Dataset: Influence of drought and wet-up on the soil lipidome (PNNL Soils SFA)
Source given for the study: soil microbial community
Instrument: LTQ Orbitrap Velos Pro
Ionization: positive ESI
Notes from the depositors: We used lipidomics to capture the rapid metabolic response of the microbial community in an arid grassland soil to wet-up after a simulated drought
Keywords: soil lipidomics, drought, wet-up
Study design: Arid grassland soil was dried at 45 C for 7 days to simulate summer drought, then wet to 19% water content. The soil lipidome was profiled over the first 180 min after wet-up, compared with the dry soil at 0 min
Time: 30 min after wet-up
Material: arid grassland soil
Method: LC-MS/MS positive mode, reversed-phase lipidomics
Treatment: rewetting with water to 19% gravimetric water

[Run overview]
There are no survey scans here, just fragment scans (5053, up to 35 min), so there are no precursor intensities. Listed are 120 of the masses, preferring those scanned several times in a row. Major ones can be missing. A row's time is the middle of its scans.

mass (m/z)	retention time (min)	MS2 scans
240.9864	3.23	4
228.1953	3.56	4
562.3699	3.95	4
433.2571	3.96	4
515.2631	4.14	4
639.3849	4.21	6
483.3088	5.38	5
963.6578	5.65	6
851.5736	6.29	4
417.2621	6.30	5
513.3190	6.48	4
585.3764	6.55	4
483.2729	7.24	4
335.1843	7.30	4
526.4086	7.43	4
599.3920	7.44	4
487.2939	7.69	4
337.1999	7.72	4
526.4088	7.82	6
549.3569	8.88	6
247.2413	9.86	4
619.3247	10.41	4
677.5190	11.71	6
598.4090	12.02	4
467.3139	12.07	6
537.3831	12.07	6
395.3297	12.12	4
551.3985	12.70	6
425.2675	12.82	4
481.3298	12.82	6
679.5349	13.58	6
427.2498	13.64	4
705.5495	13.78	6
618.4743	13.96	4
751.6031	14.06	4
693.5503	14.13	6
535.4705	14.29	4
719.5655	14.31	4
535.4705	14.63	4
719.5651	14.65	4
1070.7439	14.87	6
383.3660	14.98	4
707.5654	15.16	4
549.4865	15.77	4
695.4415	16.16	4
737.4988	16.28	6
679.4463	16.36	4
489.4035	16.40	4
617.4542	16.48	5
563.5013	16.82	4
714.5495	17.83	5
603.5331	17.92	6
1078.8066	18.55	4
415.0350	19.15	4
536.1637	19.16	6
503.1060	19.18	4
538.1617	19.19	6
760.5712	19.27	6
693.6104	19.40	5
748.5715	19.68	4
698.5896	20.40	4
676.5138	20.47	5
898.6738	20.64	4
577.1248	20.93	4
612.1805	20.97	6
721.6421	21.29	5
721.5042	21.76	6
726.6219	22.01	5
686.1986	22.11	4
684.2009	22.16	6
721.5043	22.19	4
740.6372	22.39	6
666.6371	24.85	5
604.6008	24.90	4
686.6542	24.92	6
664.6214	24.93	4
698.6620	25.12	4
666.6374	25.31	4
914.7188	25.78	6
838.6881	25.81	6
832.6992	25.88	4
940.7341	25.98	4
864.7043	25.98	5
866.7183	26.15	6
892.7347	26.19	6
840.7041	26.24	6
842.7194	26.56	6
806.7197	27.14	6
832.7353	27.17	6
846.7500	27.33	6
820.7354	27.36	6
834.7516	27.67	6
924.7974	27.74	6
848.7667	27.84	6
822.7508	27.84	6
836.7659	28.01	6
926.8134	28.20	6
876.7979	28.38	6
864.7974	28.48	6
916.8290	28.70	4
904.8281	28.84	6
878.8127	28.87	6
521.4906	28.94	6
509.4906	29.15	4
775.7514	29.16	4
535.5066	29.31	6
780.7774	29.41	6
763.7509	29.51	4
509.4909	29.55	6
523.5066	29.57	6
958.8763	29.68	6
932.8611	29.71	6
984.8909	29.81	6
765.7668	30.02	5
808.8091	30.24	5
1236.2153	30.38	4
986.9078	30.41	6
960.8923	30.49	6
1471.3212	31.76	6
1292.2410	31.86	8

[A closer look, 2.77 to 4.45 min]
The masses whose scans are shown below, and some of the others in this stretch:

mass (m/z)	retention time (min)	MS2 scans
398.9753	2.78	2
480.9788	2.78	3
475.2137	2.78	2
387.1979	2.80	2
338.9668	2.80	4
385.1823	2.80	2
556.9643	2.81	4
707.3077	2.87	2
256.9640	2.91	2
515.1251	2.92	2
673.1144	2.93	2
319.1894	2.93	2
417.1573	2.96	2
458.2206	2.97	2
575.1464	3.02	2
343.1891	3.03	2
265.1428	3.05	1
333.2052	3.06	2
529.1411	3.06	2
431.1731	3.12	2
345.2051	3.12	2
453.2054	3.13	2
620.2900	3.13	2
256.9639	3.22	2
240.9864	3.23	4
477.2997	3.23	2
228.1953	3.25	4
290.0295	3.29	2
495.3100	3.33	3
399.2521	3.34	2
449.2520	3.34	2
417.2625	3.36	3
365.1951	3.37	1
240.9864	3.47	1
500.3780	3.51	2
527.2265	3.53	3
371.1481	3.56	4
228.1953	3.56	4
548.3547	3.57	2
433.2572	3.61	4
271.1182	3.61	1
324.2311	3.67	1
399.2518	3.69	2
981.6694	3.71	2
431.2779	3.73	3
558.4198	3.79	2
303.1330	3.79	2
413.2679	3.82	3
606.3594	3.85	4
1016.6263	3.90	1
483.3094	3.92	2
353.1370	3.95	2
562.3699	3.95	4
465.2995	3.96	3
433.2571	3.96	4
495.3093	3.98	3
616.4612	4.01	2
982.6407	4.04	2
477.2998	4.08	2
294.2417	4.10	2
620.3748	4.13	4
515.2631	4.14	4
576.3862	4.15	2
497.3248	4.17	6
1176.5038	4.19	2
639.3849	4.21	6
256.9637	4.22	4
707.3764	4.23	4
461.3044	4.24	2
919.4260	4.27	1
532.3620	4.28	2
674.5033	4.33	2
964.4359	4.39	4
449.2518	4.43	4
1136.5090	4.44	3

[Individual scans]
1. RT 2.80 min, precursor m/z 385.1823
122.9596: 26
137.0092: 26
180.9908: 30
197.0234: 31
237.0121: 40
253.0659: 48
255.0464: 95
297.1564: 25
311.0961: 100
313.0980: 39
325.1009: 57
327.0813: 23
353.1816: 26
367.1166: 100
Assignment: Best ion formula, uncertain: C17H30NaO8+. A better scan would help confirm this. Much of the strong signal is not assigned to this ion.

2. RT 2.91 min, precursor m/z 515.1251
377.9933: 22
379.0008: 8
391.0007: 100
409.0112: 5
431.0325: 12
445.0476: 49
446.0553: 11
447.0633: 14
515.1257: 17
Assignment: Precursor loses C5H8 to 447.0633. Tentative formulas, best first: C22H24N2NaO11+ 0.16; C17H28N2O14P+ 0.13; C28H23N2O6S+ 0.11. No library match.

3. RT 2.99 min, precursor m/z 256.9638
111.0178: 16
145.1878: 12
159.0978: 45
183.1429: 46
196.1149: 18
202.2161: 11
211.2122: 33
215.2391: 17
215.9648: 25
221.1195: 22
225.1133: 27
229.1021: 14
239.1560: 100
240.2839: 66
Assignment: Likely inorganic or metal-containing ion. A better scan would help confirm this.

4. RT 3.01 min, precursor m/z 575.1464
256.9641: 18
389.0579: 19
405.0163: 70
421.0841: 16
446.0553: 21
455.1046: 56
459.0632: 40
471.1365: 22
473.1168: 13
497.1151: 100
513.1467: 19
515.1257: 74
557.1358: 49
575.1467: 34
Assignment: Precursor loses H2O to 557.1358, C2H4O2 to 515.1257. Tentative formulas, best first: C38H23O6+ 0.83. If C38H23O6+: fragments: 557.1358 C38H21O5+, 515.1257 C36H19O4+, 513.1467 C37H21O3+, 471.1365 C35H19O2+. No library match.

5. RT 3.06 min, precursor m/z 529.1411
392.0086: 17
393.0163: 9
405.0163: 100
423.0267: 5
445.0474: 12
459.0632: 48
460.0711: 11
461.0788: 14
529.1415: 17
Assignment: Precursor loses C5H8 to 461.0788. Tentative formulas, best first: C23H26N2NaO11+ 0.14. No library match.

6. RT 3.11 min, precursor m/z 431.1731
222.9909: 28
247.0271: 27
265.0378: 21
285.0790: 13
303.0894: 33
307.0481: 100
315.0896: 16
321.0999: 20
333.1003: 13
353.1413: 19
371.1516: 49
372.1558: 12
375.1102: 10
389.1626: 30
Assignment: Precursor loses C2H2O to 389.1626, C2H4O2 to 371.1516. Tentative formulas, best first: C21H27N4O4S+ 0.73. Top candidate: [M+H]+ of C21H26N4O4S. If C21H27N4O4S+: peaks explained: 389.1626 C19H25N4O3S+, 375.1102 C17H19N4O4S+, 371.1516 C19H23N4O2S+, 353.1413 C19H21N4OS+, 333.1003 C15H17N4O3S+, 321.0999 C14H17N4O3S+, 315.0896 C15H15N4O2S+, 307.0481 C12H11N4O4S+, 303.0894 C14H15N4O2S+, 285.0790 C14H13N4OS+, 265.0378 C10H9N4O3S+, 247.0271 C10H7N4O2S+. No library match.

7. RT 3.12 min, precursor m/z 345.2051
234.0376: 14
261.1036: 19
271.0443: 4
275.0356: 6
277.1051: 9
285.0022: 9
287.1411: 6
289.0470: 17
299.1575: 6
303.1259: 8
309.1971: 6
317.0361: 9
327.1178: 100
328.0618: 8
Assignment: Ion formula C21H29O4+; adduct and structure open. A better scan would help confirm this. Much of the strong signal is not assigned to this ion.

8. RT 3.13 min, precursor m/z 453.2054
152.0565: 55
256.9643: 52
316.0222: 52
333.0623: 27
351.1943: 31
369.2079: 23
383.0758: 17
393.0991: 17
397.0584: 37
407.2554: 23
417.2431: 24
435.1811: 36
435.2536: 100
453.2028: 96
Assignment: No formula scored well. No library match.

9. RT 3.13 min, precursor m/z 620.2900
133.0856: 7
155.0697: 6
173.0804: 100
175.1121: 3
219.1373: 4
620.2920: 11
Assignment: Best ion formula, uncertain: C28H46NO14+. A better scan would help confirm this.
Annotated peaks: 133.0856: C6H13O3+ | 155.0697: C8H11O3+ | 173.0804: C8H13O4+ | 620.2920: precursor

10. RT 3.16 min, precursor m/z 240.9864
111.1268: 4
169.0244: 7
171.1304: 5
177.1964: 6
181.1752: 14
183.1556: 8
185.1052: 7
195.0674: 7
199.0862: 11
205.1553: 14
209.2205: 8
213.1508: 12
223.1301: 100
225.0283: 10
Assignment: Likely inorganic or metal-containing ion. A better scan would help confirm this.

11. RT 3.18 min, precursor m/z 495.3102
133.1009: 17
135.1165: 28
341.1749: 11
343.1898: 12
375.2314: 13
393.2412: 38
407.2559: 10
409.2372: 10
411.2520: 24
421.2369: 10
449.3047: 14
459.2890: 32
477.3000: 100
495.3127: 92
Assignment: Precursor loses H2O to 477.3000, 2 H2O to 459.2890, CH2O2 to 449.3047. Tentative formulas, best first: C31H43O5+ 0.77. If C31H43O5+: peaks explained: 477.3000 C31H41O4+, 459.2890 C31H39O3+, 449.3047 C30H41O3+, 421.2369 C27H33O4+, 411.2520 C26H35O4+, 409.2372 C26H33O4+, 407.2559 C27H35O3+, 393.2412 C26H33O3+, 375.2314 C26H31O2+, 343.1898 C21H27O4+, 135.1165 C10H15+, 133.1009 C10H13+. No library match.

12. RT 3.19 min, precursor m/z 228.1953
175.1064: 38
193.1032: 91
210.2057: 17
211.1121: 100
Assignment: Best ion formula, uncertain: C13H26NO2+. A better scan would help confirm this. Much of the strong signal is not assigned to this ion.

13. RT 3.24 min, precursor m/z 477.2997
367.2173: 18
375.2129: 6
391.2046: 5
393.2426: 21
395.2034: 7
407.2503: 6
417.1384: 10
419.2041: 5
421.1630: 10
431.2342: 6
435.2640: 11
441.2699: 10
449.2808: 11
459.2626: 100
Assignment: Best ion formula, uncertain: C31H41O4+. May be an in-source fragment. Much of the strong signal is not assigned to this ion.

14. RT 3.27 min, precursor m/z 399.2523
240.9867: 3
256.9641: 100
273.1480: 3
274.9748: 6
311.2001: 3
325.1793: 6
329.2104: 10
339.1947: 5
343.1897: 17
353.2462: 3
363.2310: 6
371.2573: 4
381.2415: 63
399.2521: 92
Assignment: Likely formula C25H34O4 ([M+H]+, ion C25H35O4+).

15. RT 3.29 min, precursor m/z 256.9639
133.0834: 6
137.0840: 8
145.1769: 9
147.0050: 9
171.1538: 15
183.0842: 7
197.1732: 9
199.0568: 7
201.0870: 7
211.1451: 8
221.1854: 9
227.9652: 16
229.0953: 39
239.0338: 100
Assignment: Likely inorganic or metal-containing ion. A better scan would help confirm this.

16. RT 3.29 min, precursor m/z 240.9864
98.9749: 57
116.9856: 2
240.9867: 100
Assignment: Likely inorganic or metal-containing ion.

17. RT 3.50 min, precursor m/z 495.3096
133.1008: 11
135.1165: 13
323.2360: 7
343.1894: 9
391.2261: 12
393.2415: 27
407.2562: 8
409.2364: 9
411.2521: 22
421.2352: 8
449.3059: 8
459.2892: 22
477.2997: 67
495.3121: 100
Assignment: Precursor loses H2O to 477.2997, 2 H2O to 459.2892, CH2O2 to 449.3059. Tentative formulas, best first: C31H43O5+ 0.86. If C31H43O5+: fragments: 477.2997 C31H41O4+, 459.2892 C31H39O3+, 421.2352 C27H33O4+, 411.2521 C26H35O4+, 409.2364 C26H33O4+, 407.2562 C27H35O3+, 393.2415 C26H33O3+, 391.2261 C26H31O3+, 343.1894 C21H27O4+, 323.2360 C23H31O+, 135.1165 C10H15+, 133.1008 C10H13+. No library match.

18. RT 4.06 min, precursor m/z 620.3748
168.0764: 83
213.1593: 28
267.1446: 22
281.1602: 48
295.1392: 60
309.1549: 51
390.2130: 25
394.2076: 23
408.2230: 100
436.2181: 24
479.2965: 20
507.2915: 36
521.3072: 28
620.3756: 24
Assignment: Small ions: 168.0764 C7H10N3O2+. No formula scored well. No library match.

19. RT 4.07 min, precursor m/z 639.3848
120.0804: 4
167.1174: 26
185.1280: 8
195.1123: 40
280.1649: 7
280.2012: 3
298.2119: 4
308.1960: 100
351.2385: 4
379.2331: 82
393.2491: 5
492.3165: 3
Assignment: Best ion formula, uncertain: C34H51N6O6+. Class: Carboxylic acids and derivatives.
Annotated peaks: 120.0804: C8H10N+ | 167.1174: C9H15N2O+ | 185.1280: C9H17N2O2+ | 195.1123: C10H15N2O2+ | 280.1649: C14H22N3O3+ | 298.2119: C15H28N3O3+ | 308.1960: C16H26N3O3+ | 351.2385: C18H31N4O3+ | 379.2331: C19H31N4O4+ | 393.2491: C20H33N4O4+

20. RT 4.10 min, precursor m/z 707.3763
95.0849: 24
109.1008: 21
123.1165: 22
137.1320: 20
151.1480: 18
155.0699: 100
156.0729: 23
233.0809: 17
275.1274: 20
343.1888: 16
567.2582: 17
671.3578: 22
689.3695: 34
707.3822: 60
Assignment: Small ions: 155.0699 C8H11O3+, 151.1480 C11H19+, 137.1320 C10H17+, 123.1165 C9H15+, 109.1008 C8H13+, 95.0849 C7H11+. No formula scored well. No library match.

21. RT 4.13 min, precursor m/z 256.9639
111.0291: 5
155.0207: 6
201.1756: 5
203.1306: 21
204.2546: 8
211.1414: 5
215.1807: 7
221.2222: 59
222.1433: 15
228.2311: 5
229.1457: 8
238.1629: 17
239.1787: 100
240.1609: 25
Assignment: Likely inorganic or metal-containing ion. A better scan would help confirm this.

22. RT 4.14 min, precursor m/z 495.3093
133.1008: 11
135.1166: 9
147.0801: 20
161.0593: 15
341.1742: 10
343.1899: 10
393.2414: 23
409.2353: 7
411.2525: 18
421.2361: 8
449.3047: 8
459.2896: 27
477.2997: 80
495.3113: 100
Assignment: Precursor loses H2O to 477.2997, 2 H2O to 459.2896, CH2O2 to 449.3047. Small ions: 135.1166 C10H15+, 133.1008 C10H13+. No formula scored well. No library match.

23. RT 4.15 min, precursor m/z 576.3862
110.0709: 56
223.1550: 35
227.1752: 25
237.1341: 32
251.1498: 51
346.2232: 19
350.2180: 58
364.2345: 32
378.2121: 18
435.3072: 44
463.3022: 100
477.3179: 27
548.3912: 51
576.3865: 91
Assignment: Likely formula C29H49N7O5 ([M+H]+, ion C29H50N7O5+). Class: Carboxylic acids and derivatives.
Annotated peaks: 110.0709: C5H8N3+ | 223.1550: C11H19N4O+ | 227.1752: C12H23N2O2+ | 237.1341: C11H17N4O2+ | 251.1498: C12H19N4O2+ | 346.2232: C18H28N5O2+ | 350.2180: C17H28N5O3+ | 364.2345: C20H32N2O4+• | 378.2121: C18H28N5O4+ (loss of C11H22N2O) | 435.3072: C22H39N6O3+ (loss of C7H11NO2) | 463.3022: C23H39N6O4+ (loss of C6H11NO) | 548.3912: C28H50N7O4+ (loss of CO) | 576.3865: precursor

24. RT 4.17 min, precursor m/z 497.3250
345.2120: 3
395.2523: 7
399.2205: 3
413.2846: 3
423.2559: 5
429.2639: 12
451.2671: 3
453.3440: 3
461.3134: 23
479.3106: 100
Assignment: Ion formula C31H45O5+; adduct and structure open. A better scan would help confirm this.

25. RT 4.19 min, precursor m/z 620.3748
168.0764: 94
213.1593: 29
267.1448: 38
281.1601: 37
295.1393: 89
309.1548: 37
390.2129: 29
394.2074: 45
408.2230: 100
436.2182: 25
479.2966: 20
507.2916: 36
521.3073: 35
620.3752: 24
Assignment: Small ions: 168.0764 C7H10N3O2+. No formula scored well. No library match.

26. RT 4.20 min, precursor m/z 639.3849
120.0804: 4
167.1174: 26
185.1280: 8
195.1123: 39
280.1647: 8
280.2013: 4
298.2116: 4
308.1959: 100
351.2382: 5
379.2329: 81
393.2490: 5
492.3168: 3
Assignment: Best ion formula, uncertain: C34H51N6O6+.
Annotated peaks: 120.0804: C8H10N+ | 167.1174: C9H15N2O+ | 185.1280: C9H17N2O2+ | 195.1123: C10H15N2O2+ | 280.1647: C14H22N3O3+ | 298.2116: C15H28N3O3+ | 308.1959: C16H26N3O3+ | 351.2382: C18H31N4O3+ | 379.2329: C19H31N4O4+ | 393.2490: C20H33N4O4+

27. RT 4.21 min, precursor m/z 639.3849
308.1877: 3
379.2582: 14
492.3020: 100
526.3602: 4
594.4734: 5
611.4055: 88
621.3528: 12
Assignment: Best ion formula, uncertain: C34H51N6O6+. A better scan would help confirm this.
Annotated peaks: 492.3020: C24H40N6O5+•

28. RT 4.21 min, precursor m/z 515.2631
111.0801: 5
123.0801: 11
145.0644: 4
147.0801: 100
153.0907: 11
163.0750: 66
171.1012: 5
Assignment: Small ions: 171.1012 C9H15O3+, 153.0907 C9H13O2+, 123.0801 C8H11O+, 111.0801 C7H11O+. Tentative formulas, best first: C29H39O8+ 0.26; C30H35N4O4+ 0.11. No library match.

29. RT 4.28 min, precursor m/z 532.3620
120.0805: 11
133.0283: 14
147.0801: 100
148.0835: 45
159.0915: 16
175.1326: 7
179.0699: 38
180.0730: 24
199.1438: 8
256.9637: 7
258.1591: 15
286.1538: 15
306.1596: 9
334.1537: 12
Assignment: Small ions: 159.0915 C10H11N2+, 120.0805 C8H10N+. No formula scored well. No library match.

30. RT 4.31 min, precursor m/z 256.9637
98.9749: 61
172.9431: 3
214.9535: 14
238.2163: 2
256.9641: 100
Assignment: Likely inorganic or metal-containing ion.

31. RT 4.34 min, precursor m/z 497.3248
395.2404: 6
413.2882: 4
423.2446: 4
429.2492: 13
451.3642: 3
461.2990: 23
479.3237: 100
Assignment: Ion formula C31H45O5+; adduct and structure open. A better scan would help confirm this. Much of the strong signal is not assigned to this ion.

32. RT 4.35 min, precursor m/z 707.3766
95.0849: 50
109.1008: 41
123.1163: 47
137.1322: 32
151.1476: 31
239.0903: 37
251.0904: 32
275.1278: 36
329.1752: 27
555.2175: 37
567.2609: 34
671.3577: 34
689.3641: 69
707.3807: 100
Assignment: Precursor loses 2 H2O to 671.3577. Small ions: 151.1476 C11H19+, 137.1322 C10H17+, 123.1163 C9H15+, 109.1008 C8H13+, 95.0849 C7H11+. No formula scored well. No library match.

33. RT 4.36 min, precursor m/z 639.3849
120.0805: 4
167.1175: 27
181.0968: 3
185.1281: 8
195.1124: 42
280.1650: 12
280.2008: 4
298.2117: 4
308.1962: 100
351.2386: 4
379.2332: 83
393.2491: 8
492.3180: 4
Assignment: Best ion formula, uncertain: C34H51N6O6+. Class: Carboxylic acids and derivatives.
Annotated peaks: 120.0805: C8H10N+ | 167.1175: C9H15N2O+ | 185.1281: C9H17N2O2+ | 195.1124: C10H15N2O2+ | 280.1650: C14H22N3O3+ | 298.2117: C15H28N3O3+ | 308.1962: C16H26N3O3+ | 351.2386: C18H31N4O3+ | 379.2332: C19H31N4O4+ | 393.2491: C20H33N4O4+

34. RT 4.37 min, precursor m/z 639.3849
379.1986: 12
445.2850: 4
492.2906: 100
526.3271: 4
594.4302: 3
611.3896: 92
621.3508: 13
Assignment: Best ion formula, uncertain: C34H51N6O6+. A better scan would help confirm this.
Annotated peaks: 492.2906: C25H40N4O6+• | 611.3896: C33H51N6O5+ (loss of CO) | 621.3508: C34H47N5O6+•

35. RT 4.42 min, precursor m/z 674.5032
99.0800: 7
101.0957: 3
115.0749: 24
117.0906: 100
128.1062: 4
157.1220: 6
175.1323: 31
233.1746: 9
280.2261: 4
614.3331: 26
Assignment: Tentatively PPG (11), CC(O)COC(C)COC(C)COC(C)COC(C)COC(C)COC(C)COC(C)COC(C)COC(C)COC(C)CO (C33H68O12, [M+NH4]+). Class: Organooxygen compounds.
Ranked candidates for C33H68O12 [M+NH4]+: PPG (11), CC(O)COC(C)COC(C)COC(C)COC(C)COC(C)COC(C)COC(C)COC(C)COC(C)COC(C)CO, p=69% | other, p=31%
Annotated peaks: 99.0800: C6H11O+ | 115.0749: C6H11O2+ | 117.0906: C6H13O2+ | 157.1220: C9H17O2+ | 175.1323: C9H19O3+ | 233.1746: C12H25O4+ | 280.2261: C17H30NO2+

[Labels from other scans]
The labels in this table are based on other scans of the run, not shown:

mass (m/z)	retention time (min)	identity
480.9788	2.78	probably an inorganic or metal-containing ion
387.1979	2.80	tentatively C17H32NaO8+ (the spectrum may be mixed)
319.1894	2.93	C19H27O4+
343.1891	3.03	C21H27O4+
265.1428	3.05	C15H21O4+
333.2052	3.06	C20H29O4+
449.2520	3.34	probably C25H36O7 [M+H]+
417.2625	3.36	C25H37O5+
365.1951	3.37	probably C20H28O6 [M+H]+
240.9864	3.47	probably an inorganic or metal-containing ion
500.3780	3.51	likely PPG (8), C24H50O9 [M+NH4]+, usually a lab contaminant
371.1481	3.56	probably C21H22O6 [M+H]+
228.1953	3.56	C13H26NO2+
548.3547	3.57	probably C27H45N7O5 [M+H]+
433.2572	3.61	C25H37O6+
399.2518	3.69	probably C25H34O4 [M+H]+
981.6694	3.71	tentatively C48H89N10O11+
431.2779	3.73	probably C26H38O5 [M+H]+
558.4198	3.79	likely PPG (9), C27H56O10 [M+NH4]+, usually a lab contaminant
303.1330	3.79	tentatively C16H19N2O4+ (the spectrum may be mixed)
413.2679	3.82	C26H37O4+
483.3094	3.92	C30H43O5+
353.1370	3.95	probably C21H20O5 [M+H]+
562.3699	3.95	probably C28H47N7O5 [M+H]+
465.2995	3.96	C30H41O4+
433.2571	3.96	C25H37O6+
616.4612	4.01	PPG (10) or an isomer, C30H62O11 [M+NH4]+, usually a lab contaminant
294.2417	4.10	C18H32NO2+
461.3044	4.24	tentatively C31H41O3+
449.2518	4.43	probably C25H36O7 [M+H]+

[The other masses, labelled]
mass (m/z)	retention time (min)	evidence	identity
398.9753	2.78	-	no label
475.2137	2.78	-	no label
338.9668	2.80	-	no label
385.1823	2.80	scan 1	tentatively C17H30NaO8+ (the spectrum may be mixed)
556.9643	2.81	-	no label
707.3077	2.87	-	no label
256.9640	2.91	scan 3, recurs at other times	probably an inorganic or metal-containing ion (perhaps background, or a peak's tail)
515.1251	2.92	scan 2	no label
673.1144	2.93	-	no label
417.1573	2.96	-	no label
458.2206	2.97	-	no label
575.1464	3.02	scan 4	no label
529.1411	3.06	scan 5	no label
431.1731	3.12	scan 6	no label
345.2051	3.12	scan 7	probably C21H29O4+ (the spectrum may be mixed)
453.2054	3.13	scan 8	no label
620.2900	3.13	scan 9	tentatively C28H46NO14+
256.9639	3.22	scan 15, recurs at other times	probably an inorganic or metal-containing ion (perhaps background, or a peak's tail)
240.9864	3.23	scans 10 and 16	probably an inorganic or metal-containing ion
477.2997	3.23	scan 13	tentatively C31H41O4+ (the spectrum may be mixed)
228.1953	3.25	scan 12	tentatively C13H26NO2+ (the spectrum may be mixed)
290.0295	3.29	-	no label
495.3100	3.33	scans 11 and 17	no label
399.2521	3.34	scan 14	probably C25H34O4 [M+H]+
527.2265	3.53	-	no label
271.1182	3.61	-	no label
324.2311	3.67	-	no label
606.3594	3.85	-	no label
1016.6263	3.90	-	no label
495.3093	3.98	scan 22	no label
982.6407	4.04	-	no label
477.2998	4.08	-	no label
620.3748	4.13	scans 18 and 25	no label
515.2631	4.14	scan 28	no label
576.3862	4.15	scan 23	probably C29H49N7O5 [M+H]+
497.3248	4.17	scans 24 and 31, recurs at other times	probably C31H45O5+ (perhaps background, or a peak's tail)
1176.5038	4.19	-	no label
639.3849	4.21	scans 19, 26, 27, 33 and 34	tentatively C34H51N6O6+
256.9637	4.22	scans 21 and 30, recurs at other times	probably an inorganic or metal-containing ion (perhaps background, or a peak's tail)
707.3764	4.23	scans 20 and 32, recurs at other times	no label (perhaps background, or a peak's tail)
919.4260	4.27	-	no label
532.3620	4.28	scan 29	no label
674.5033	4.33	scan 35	tentatively PPG (11), C33H68O12 [M+NH4]+, usually a lab contaminant
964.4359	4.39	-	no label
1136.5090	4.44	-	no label